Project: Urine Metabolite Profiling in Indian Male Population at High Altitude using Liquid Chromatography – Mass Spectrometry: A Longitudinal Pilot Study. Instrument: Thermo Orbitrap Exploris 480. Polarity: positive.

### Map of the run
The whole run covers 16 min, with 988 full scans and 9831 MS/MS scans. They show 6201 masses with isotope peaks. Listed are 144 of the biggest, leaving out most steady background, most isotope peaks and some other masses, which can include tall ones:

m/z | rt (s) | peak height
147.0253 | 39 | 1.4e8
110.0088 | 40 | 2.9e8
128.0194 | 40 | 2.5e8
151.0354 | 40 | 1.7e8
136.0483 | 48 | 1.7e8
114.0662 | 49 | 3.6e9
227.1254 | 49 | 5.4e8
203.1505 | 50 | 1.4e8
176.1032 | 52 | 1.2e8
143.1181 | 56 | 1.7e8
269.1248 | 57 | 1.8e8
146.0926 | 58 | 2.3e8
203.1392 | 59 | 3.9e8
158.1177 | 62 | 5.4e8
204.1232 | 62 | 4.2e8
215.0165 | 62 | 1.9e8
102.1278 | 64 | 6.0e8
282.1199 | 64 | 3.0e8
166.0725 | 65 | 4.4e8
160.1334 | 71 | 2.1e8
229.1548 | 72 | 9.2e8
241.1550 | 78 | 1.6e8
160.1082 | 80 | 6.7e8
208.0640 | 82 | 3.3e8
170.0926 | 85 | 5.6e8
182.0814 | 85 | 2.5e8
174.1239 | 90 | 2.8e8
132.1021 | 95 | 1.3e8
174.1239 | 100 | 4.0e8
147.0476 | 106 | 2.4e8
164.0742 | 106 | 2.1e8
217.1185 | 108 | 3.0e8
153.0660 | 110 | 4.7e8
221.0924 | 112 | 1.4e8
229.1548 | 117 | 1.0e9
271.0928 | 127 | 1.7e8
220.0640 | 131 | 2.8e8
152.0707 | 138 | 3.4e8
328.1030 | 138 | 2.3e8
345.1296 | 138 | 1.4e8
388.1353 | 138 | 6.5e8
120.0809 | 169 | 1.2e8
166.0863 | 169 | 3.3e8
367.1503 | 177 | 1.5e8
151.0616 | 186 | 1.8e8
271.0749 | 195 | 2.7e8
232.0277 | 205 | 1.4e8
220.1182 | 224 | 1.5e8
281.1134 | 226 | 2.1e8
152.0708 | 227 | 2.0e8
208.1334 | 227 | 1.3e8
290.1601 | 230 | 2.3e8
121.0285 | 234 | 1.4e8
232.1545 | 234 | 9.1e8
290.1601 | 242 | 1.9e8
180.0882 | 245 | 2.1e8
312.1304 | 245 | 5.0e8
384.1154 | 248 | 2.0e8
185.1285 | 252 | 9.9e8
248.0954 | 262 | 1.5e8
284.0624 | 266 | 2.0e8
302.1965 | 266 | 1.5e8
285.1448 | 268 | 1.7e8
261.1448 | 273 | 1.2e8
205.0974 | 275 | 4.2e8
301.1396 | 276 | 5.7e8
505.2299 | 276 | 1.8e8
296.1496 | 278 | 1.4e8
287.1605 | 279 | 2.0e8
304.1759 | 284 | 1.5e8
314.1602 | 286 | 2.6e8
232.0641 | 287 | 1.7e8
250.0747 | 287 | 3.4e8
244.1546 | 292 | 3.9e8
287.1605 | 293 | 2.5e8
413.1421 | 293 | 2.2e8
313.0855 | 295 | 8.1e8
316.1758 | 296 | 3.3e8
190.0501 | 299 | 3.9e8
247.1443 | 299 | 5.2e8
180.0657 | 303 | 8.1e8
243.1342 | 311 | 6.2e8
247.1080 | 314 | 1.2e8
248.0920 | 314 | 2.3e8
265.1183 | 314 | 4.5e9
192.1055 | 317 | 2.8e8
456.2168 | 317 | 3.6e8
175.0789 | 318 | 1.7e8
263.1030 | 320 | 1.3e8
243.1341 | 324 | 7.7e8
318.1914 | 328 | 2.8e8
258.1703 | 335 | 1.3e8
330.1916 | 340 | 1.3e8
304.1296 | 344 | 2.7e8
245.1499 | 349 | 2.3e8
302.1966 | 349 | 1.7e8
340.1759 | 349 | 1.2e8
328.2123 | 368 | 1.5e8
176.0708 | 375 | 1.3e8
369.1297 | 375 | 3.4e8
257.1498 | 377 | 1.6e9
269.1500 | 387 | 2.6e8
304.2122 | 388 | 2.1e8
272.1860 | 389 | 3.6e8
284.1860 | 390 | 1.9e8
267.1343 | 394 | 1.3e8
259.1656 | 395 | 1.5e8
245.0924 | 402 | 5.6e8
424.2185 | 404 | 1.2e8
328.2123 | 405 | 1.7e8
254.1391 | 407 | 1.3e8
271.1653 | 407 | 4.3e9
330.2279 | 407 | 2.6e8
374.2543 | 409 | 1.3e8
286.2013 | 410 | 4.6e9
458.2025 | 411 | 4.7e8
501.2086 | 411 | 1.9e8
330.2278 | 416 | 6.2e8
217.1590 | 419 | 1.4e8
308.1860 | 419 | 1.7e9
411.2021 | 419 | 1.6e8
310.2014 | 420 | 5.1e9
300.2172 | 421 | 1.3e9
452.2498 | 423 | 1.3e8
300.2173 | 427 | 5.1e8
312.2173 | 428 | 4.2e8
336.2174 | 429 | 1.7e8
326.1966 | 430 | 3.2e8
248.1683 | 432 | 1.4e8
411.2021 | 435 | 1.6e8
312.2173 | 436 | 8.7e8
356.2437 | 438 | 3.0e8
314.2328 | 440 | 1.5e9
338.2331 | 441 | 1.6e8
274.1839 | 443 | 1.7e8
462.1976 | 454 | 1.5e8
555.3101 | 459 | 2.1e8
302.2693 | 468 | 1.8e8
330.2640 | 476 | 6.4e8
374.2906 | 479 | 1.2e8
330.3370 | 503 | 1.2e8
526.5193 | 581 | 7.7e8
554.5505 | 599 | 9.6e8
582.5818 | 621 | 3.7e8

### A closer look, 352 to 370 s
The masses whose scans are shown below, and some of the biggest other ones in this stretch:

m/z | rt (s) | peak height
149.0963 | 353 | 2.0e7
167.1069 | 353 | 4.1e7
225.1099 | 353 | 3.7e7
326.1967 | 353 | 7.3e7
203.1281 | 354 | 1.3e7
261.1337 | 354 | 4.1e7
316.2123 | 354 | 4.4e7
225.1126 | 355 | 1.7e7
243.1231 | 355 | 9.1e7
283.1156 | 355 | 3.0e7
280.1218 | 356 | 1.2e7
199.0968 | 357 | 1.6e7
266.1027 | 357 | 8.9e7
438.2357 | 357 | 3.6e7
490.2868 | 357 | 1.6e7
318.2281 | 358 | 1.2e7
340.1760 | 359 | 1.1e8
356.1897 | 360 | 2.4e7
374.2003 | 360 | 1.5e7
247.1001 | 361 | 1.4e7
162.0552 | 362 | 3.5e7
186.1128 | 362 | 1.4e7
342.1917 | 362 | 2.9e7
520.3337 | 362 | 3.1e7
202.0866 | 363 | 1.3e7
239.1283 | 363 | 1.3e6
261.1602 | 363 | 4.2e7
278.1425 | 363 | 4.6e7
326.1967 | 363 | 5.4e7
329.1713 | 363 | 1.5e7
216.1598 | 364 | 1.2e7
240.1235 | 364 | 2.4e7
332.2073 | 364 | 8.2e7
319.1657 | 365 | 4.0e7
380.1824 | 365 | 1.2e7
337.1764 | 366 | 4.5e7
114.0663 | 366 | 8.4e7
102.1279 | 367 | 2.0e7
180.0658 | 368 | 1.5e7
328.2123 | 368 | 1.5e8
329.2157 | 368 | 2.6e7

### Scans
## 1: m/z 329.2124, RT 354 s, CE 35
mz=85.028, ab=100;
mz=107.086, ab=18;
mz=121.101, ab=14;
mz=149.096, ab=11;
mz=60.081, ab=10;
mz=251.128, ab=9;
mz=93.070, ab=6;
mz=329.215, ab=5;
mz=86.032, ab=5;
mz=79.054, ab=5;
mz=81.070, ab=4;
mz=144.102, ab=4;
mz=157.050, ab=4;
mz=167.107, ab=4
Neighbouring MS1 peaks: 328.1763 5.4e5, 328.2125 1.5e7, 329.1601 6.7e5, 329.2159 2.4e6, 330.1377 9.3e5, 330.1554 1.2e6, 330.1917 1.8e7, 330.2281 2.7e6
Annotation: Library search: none. Formula: undetermined. Small ions: 149.096 C10H13O+, 121.101 C9H13+, 107.086 C8H11+, 93.070 C7H9+, 85.028 C4H5O2+, 60.081 C3H10N+.

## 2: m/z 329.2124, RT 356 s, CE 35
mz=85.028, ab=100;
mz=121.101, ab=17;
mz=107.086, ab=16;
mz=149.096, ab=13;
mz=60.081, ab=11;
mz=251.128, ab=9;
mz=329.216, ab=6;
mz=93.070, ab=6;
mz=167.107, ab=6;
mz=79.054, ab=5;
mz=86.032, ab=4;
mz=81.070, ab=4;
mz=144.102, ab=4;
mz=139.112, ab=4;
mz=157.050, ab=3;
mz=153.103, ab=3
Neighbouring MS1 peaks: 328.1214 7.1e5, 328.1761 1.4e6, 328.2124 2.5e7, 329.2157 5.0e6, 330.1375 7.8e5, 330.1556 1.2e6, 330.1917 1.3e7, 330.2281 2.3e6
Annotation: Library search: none. Formula: undetermined. Small ions: 167.107 C10H15O2+, 149.096 C10H13O+, 121.101 C9H13+, 107.086 C8H11+, 93.070 C7H9+, 85.028 C4H5O2+, 79.054 C6H7+, 60.081 C3H10N+.

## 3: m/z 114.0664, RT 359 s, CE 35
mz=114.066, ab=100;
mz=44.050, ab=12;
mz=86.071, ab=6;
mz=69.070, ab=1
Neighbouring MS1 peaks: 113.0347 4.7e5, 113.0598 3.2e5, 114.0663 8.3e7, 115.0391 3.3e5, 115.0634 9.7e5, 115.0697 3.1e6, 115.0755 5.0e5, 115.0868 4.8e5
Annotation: Ion C4H8N3O+, likely [M+H]+ of C4H7N3O; structure open.
Possible structures for C4H7N3O [M+H]+ (probability):
- 0.36 Creatinine, CN1CC(=O)NC1=N
- 0.64 not listed
Peak formulas, by exact mass:
- m/z 44.050 C2H6N+
- m/z 86.071 C3H8N3+
- m/z 114.066 precursor

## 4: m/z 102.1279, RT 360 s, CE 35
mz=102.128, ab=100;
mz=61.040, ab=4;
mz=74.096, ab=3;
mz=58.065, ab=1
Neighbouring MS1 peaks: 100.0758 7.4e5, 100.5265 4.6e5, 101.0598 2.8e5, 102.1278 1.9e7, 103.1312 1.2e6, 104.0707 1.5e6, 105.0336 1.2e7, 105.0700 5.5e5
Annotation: Ion formula C6H16N+; adduct and structure open.

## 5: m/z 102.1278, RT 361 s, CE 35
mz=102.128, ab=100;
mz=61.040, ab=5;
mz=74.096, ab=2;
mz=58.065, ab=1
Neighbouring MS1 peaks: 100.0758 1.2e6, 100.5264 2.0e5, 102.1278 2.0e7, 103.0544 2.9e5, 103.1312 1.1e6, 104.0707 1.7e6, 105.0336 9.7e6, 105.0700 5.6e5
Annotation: Ion formula C6H16N+; adduct and structure open.

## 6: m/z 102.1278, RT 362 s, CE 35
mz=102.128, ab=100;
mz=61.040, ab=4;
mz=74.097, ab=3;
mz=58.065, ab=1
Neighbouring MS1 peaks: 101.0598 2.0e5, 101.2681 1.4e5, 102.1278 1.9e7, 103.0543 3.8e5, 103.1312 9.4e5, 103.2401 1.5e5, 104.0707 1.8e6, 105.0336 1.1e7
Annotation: Ion C6H16N+, likely [M+H]+ of C6H15N; structure open.

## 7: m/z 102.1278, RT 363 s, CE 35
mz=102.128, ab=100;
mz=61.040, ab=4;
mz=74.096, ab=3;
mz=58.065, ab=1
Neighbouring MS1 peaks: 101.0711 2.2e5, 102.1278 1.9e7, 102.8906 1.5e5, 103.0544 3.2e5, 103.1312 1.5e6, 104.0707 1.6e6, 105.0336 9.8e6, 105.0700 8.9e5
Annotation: Ion C6H16N+, likely [M+H]+ of C6H15N; structure open.

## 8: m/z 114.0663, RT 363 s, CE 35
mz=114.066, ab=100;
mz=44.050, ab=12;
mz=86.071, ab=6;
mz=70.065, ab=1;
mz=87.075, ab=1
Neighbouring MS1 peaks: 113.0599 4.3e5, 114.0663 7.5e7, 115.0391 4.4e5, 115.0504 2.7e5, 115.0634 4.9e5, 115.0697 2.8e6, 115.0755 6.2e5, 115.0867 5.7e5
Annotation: Ion C4H8N3O+, likely [M+H]+ of C4H7N3O; structure open.
Possible structures for C4H7N3O [M+H]+ (probability):
- 0.19 Creatinine, Cn1cc(O)nc1N
- 0.81 not listed
Peak formulas, by exact mass:
- m/z 44.050 C2H6N+
- m/z 86.071 C3H8N3+
- m/z 114.066 precursor

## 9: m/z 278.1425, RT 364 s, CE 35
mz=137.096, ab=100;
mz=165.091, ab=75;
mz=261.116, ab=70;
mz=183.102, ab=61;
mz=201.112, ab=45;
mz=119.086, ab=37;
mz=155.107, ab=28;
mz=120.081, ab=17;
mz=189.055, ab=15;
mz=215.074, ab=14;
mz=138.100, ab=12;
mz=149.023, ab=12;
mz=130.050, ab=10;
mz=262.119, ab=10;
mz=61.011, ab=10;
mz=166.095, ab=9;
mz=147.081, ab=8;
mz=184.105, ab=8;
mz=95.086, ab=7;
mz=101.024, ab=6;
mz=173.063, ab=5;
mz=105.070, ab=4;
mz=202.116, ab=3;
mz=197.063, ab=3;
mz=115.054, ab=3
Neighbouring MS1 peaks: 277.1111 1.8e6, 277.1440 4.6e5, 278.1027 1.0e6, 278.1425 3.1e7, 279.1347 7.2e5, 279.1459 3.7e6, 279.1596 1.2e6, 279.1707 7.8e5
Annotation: Ion formula C12H24NO4S+; adduct and structure open.
Peak formulas, by exact mass:
- m/z 61.011 C2H5S+
- m/z 95.086 C7H11+
- m/z 101.024 C4H5O3+
- m/z 119.086 C9H11+
- m/z 137.096 C9H13O+
- m/z 147.081 C10H11O+
- m/z 155.107 C9H15O2+
- m/z 165.091 C10H13O2+
- m/z 173.063 C8H13O2S+
- m/z 183.102 C10H15O3+
- m/z 201.112 C10H17O4+
- m/z 215.074 C10H15O3S+
- m/z 261.116 C12H21O4S+

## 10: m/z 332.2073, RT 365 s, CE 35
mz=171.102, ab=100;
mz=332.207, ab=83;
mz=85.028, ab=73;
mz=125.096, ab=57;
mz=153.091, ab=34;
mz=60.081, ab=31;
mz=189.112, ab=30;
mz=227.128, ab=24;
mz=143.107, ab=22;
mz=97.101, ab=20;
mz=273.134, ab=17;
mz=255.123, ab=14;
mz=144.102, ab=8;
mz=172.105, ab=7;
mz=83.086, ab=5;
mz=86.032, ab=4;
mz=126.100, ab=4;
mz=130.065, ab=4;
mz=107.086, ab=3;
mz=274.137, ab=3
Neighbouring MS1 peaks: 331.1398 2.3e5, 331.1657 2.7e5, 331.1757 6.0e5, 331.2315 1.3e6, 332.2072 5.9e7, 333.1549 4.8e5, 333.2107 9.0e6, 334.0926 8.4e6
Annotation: CAR 9:1;O2, C16H29NO6, [M+H]+; acylcarnitine by its class-specific fragments.
Peak formulas, by exact mass:
- m/z 60.081 C3H10N+
- m/z 83.086 C6H11+
- m/z 85.028 C4H5O2+
- m/z 97.101 C7H13+
- m/z 125.096 C8H13O+
- m/z 143.107 C8H15O2+
- m/z 144.102 C7H14NO2+
- m/z 153.091 C9H13O2+
- m/z 171.102 C9H15O3+
- m/z 189.112 C9H17O4+
- m/z 227.128 C12H19O4+
- m/z 255.123 C13H19O5+
- m/z 273.134 C13H21O6+
- m/z 332.207 precursor

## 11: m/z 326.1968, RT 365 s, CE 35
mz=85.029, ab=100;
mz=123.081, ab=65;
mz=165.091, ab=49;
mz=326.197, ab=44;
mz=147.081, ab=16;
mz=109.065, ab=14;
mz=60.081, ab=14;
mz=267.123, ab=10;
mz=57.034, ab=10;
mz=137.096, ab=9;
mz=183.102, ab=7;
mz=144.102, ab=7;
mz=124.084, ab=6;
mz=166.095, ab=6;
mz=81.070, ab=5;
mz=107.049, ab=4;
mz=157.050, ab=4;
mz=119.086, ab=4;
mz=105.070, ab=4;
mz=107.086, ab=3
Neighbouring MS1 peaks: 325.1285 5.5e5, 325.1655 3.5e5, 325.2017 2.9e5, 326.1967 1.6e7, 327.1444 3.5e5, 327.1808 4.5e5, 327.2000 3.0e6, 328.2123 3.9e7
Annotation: acylcarnitine; CAR 10:3;O; C17H27NO5; [M+H]+. Only the carbons, unsaturation and extra oxygens of the chain are known.
Peak formulas, by exact mass:
- m/z 57.034 C3H5O+
- m/z 60.081 C3H10N+
- m/z 81.070 C6H9+
- m/z 85.029 C4H5O2+
- m/z 109.065 C7H9O+
- m/z 123.081 C8H11O+
- m/z 137.096 C9H13O+
- m/z 144.102 C7H14NO2+
- m/z 147.081 C10H11O+
- m/z 165.091 C10H13O2+
- m/z 183.102 C10H15O3+
- m/z 267.123 C14H19O5+
- m/z 326.197 precursor

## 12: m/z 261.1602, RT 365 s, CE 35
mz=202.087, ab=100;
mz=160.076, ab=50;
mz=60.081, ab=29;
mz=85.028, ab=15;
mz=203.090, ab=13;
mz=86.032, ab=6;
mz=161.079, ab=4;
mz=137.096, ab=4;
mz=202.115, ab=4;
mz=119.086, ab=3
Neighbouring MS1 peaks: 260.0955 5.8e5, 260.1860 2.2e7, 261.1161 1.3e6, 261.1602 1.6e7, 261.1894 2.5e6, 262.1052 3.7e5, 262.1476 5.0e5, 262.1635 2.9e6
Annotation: Ion formula C15H21N2O2+; adduct and structure open. Class: Carboxylic acids and derivatives.
Peak formulas, by exact mass:
- m/z 60.081 C3H10N+
- m/z 85.028 C4H5O2+
- m/z 137.096 C9H13O+
- m/z 160.076 C10H10NO+
- m/z 202.087 C12H12NO2+

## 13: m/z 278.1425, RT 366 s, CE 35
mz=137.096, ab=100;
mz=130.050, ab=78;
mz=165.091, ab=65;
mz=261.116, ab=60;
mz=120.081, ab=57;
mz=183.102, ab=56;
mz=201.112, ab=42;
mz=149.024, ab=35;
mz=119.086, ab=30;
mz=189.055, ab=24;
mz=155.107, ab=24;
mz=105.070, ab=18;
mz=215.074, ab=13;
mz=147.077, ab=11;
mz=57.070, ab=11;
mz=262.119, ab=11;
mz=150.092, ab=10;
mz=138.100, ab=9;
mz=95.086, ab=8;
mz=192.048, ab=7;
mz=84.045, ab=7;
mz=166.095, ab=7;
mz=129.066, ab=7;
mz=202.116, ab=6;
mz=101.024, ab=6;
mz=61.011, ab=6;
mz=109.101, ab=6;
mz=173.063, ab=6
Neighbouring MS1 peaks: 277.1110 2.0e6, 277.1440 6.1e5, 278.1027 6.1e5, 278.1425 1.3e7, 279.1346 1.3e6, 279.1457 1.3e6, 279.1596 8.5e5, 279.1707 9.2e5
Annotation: Ion formula C12H24NO4S+; adduct and structure open.
Peak formulas, by exact mass:
- m/z 57.070 C4H9+
- m/z 61.011 C2H5S+
- m/z 95.086 C7H11+
- m/z 101.024 C4H5O3+
- m/z 105.070 C8H9+
- m/z 109.101 C8H13+
- m/z 119.086 C9H11+
- m/z 137.096 C9H13O+
- m/z 150.092 C9H12NO+
- m/z 155.107 C9H15O2+
- m/z 165.091 C10H13O2+
- m/z 173.063 C8H13O2S+
- m/z 183.102 C10H15O3+
- m/z 201.112 C10H17O4+
- m/z 215.074 C10H15O3S+
- m/z 261.116 C12H21O4S+

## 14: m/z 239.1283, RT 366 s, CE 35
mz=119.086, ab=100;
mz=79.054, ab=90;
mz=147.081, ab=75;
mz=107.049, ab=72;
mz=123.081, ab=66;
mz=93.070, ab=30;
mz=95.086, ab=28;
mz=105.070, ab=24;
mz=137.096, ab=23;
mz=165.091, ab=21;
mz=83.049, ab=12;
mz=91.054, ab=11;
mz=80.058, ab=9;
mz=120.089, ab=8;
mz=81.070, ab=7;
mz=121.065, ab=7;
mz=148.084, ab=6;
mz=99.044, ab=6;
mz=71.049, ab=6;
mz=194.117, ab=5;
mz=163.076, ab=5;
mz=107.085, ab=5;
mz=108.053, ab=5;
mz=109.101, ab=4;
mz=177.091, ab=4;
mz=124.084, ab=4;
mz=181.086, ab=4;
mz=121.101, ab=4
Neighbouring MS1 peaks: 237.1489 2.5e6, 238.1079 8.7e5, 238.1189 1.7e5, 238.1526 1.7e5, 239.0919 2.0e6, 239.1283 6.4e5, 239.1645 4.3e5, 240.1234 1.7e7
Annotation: Ion C13H19O4+, likely [M+H]+ of C13H18O4; structure open. The spectrum may be mixed.
Peak formulas, by exact mass:
- m/z 71.049 C4H7O+
- m/z 79.054 C6H7+
- m/z 81.070 C6H9+
- m/z 83.049 C5H7O+
- m/z 91.054 C7H7+
- m/z 93.070 C7H9+
- m/z 95.086 C7H11+
- m/z 99.044 C5H7O2+
- m/z 105.070 C8H9+
- m/z 107.049 C7H7O+
- m/z 107.085 C8H11+
- m/z 109.101 C8H13+
- m/z 119.086 C9H11+
- m/z 121.065 C8H9O+
- m/z 121.101 C9H13+
- m/z 123.081 C8H11O+
- m/z 137.096 C9H13O+
- m/z 147.081 C10H11O+
- m/z 163.076 C10H11O2+
- m/z 165.091 C10H13O2+
- m/z 177.091 C11H13O2+
- m/z 181.086 C10H13O3+

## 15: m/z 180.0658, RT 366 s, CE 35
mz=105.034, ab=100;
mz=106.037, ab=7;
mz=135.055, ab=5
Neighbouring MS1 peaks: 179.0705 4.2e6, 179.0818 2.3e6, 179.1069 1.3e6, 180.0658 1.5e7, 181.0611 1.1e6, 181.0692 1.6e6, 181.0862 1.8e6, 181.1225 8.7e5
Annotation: Ion formula C9H10NO3+; adduct and structure open. Class: Benzene and substituted derivatives.
Peak formulas, by exact mass:
- m/z 105.034 C7H5O+

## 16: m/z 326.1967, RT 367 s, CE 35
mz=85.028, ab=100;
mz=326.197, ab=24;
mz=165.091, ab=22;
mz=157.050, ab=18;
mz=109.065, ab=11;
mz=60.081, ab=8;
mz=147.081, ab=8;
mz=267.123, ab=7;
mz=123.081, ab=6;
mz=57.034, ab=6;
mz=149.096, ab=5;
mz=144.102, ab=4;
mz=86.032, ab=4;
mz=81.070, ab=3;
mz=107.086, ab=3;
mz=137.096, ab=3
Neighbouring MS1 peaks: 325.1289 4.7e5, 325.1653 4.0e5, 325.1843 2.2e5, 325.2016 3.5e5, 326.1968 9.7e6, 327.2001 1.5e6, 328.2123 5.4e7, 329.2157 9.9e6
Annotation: Fragments are those of a acylcarnitine. Mass fits CAR 10:3;O, C17H27NO5, as [M+H]+.
Peak formulas, by exact mass:
- m/z 57.034 C3H5O+
- m/z 60.081 C3H10N+
- m/z 85.028 C4H5O2+
- m/z 109.065 C7H9O+
- m/z 123.081 C8H11O+
- m/z 147.081 C10H11O+
- m/z 149.096 C10H13O+
- m/z 157.050 C7H9O4+
- m/z 165.091 C10H13O2+
- m/z 267.123 C14H19O5+
- m/z 326.197 precursor

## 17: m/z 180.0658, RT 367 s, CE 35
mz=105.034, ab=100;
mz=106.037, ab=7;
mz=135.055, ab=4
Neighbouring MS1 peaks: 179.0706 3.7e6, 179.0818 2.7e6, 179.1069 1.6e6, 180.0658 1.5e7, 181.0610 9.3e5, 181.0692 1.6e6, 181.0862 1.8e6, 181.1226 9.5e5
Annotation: Ion formula C9H10NO3+; adduct and structure open. Class: Benzene and substituted derivatives.
Peak formulas, by exact mass:
- m/z 105.034 C7H5O+

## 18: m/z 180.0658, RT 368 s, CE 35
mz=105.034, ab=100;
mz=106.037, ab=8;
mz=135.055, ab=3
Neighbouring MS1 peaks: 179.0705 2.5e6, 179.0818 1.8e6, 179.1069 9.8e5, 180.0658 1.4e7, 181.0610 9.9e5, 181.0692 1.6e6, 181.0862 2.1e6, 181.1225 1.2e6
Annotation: Ion formula C9H10NO3+; adduct and structure open. Class: Benzene and substituted derivatives.
Peak formulas, by exact mass:
- m/z 105.034 C7H5O+

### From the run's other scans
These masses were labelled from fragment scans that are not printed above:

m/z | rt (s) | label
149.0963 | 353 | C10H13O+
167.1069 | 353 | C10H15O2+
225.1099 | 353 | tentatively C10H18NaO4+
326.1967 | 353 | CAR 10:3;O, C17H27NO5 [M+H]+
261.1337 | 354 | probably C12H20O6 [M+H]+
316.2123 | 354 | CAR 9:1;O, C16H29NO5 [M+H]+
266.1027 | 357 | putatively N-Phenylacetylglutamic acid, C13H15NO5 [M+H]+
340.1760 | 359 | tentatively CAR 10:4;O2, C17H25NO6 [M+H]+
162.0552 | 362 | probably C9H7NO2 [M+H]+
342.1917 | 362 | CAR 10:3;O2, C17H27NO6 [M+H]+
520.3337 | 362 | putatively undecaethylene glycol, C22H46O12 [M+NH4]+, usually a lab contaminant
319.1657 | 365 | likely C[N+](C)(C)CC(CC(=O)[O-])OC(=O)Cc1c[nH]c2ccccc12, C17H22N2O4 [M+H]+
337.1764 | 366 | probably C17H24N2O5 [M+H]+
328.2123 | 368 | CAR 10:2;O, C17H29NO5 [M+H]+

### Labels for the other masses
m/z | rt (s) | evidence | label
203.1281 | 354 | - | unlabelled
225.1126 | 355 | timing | probably [M+H-2H2O]+ of the molecule that gives 261.1337 (C12H20O6)
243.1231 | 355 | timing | probably [M+H-H2O]+ of the molecule that gives 261.1337 (C12H20O6)
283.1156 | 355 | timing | probably [M+Na]+ of the molecule that gives 261.1337 (C12H20O6)
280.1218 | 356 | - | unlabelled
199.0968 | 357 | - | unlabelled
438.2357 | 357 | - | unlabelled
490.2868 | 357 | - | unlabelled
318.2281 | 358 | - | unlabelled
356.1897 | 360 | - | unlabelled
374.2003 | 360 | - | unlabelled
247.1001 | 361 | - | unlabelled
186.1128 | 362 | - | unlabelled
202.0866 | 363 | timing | probably an in-source fragment of the molecule that gives 261.1602 (C15H21N2O2+)
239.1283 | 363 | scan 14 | probably C13H18O4 [M+H]+ (the spectrum may be mixed)
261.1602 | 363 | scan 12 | C15H21N2O2+
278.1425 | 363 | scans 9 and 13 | C12H24NO4S+
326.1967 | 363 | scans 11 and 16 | CAR 10:3;O, C17H27NO5 [M+H]+
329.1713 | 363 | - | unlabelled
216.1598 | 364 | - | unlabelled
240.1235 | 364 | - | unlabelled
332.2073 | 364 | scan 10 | CAR 9:1;O2, C16H29NO6 [M+H]+
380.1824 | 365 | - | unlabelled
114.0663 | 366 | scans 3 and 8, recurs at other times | probably C4H7N3O [M+H]+ (perhaps background, or a peak's tail)
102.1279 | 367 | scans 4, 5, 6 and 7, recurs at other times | probably C6H15N [M+H]+ (perhaps background, or a peak's tail)
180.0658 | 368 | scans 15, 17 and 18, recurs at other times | C9H10NO3+ (perhaps background, or a peak's tail)
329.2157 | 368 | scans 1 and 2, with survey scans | probably an isotope peak of 328.2123

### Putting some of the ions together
- At 354 s, 4 masses probably come from one molecule, C12H20O6: 261.1337 [M+H]+, 283.1156 [M+Na]+, 243.1231 [M+H-H2O]+ and 225.1126 [M+H-2H2O]+.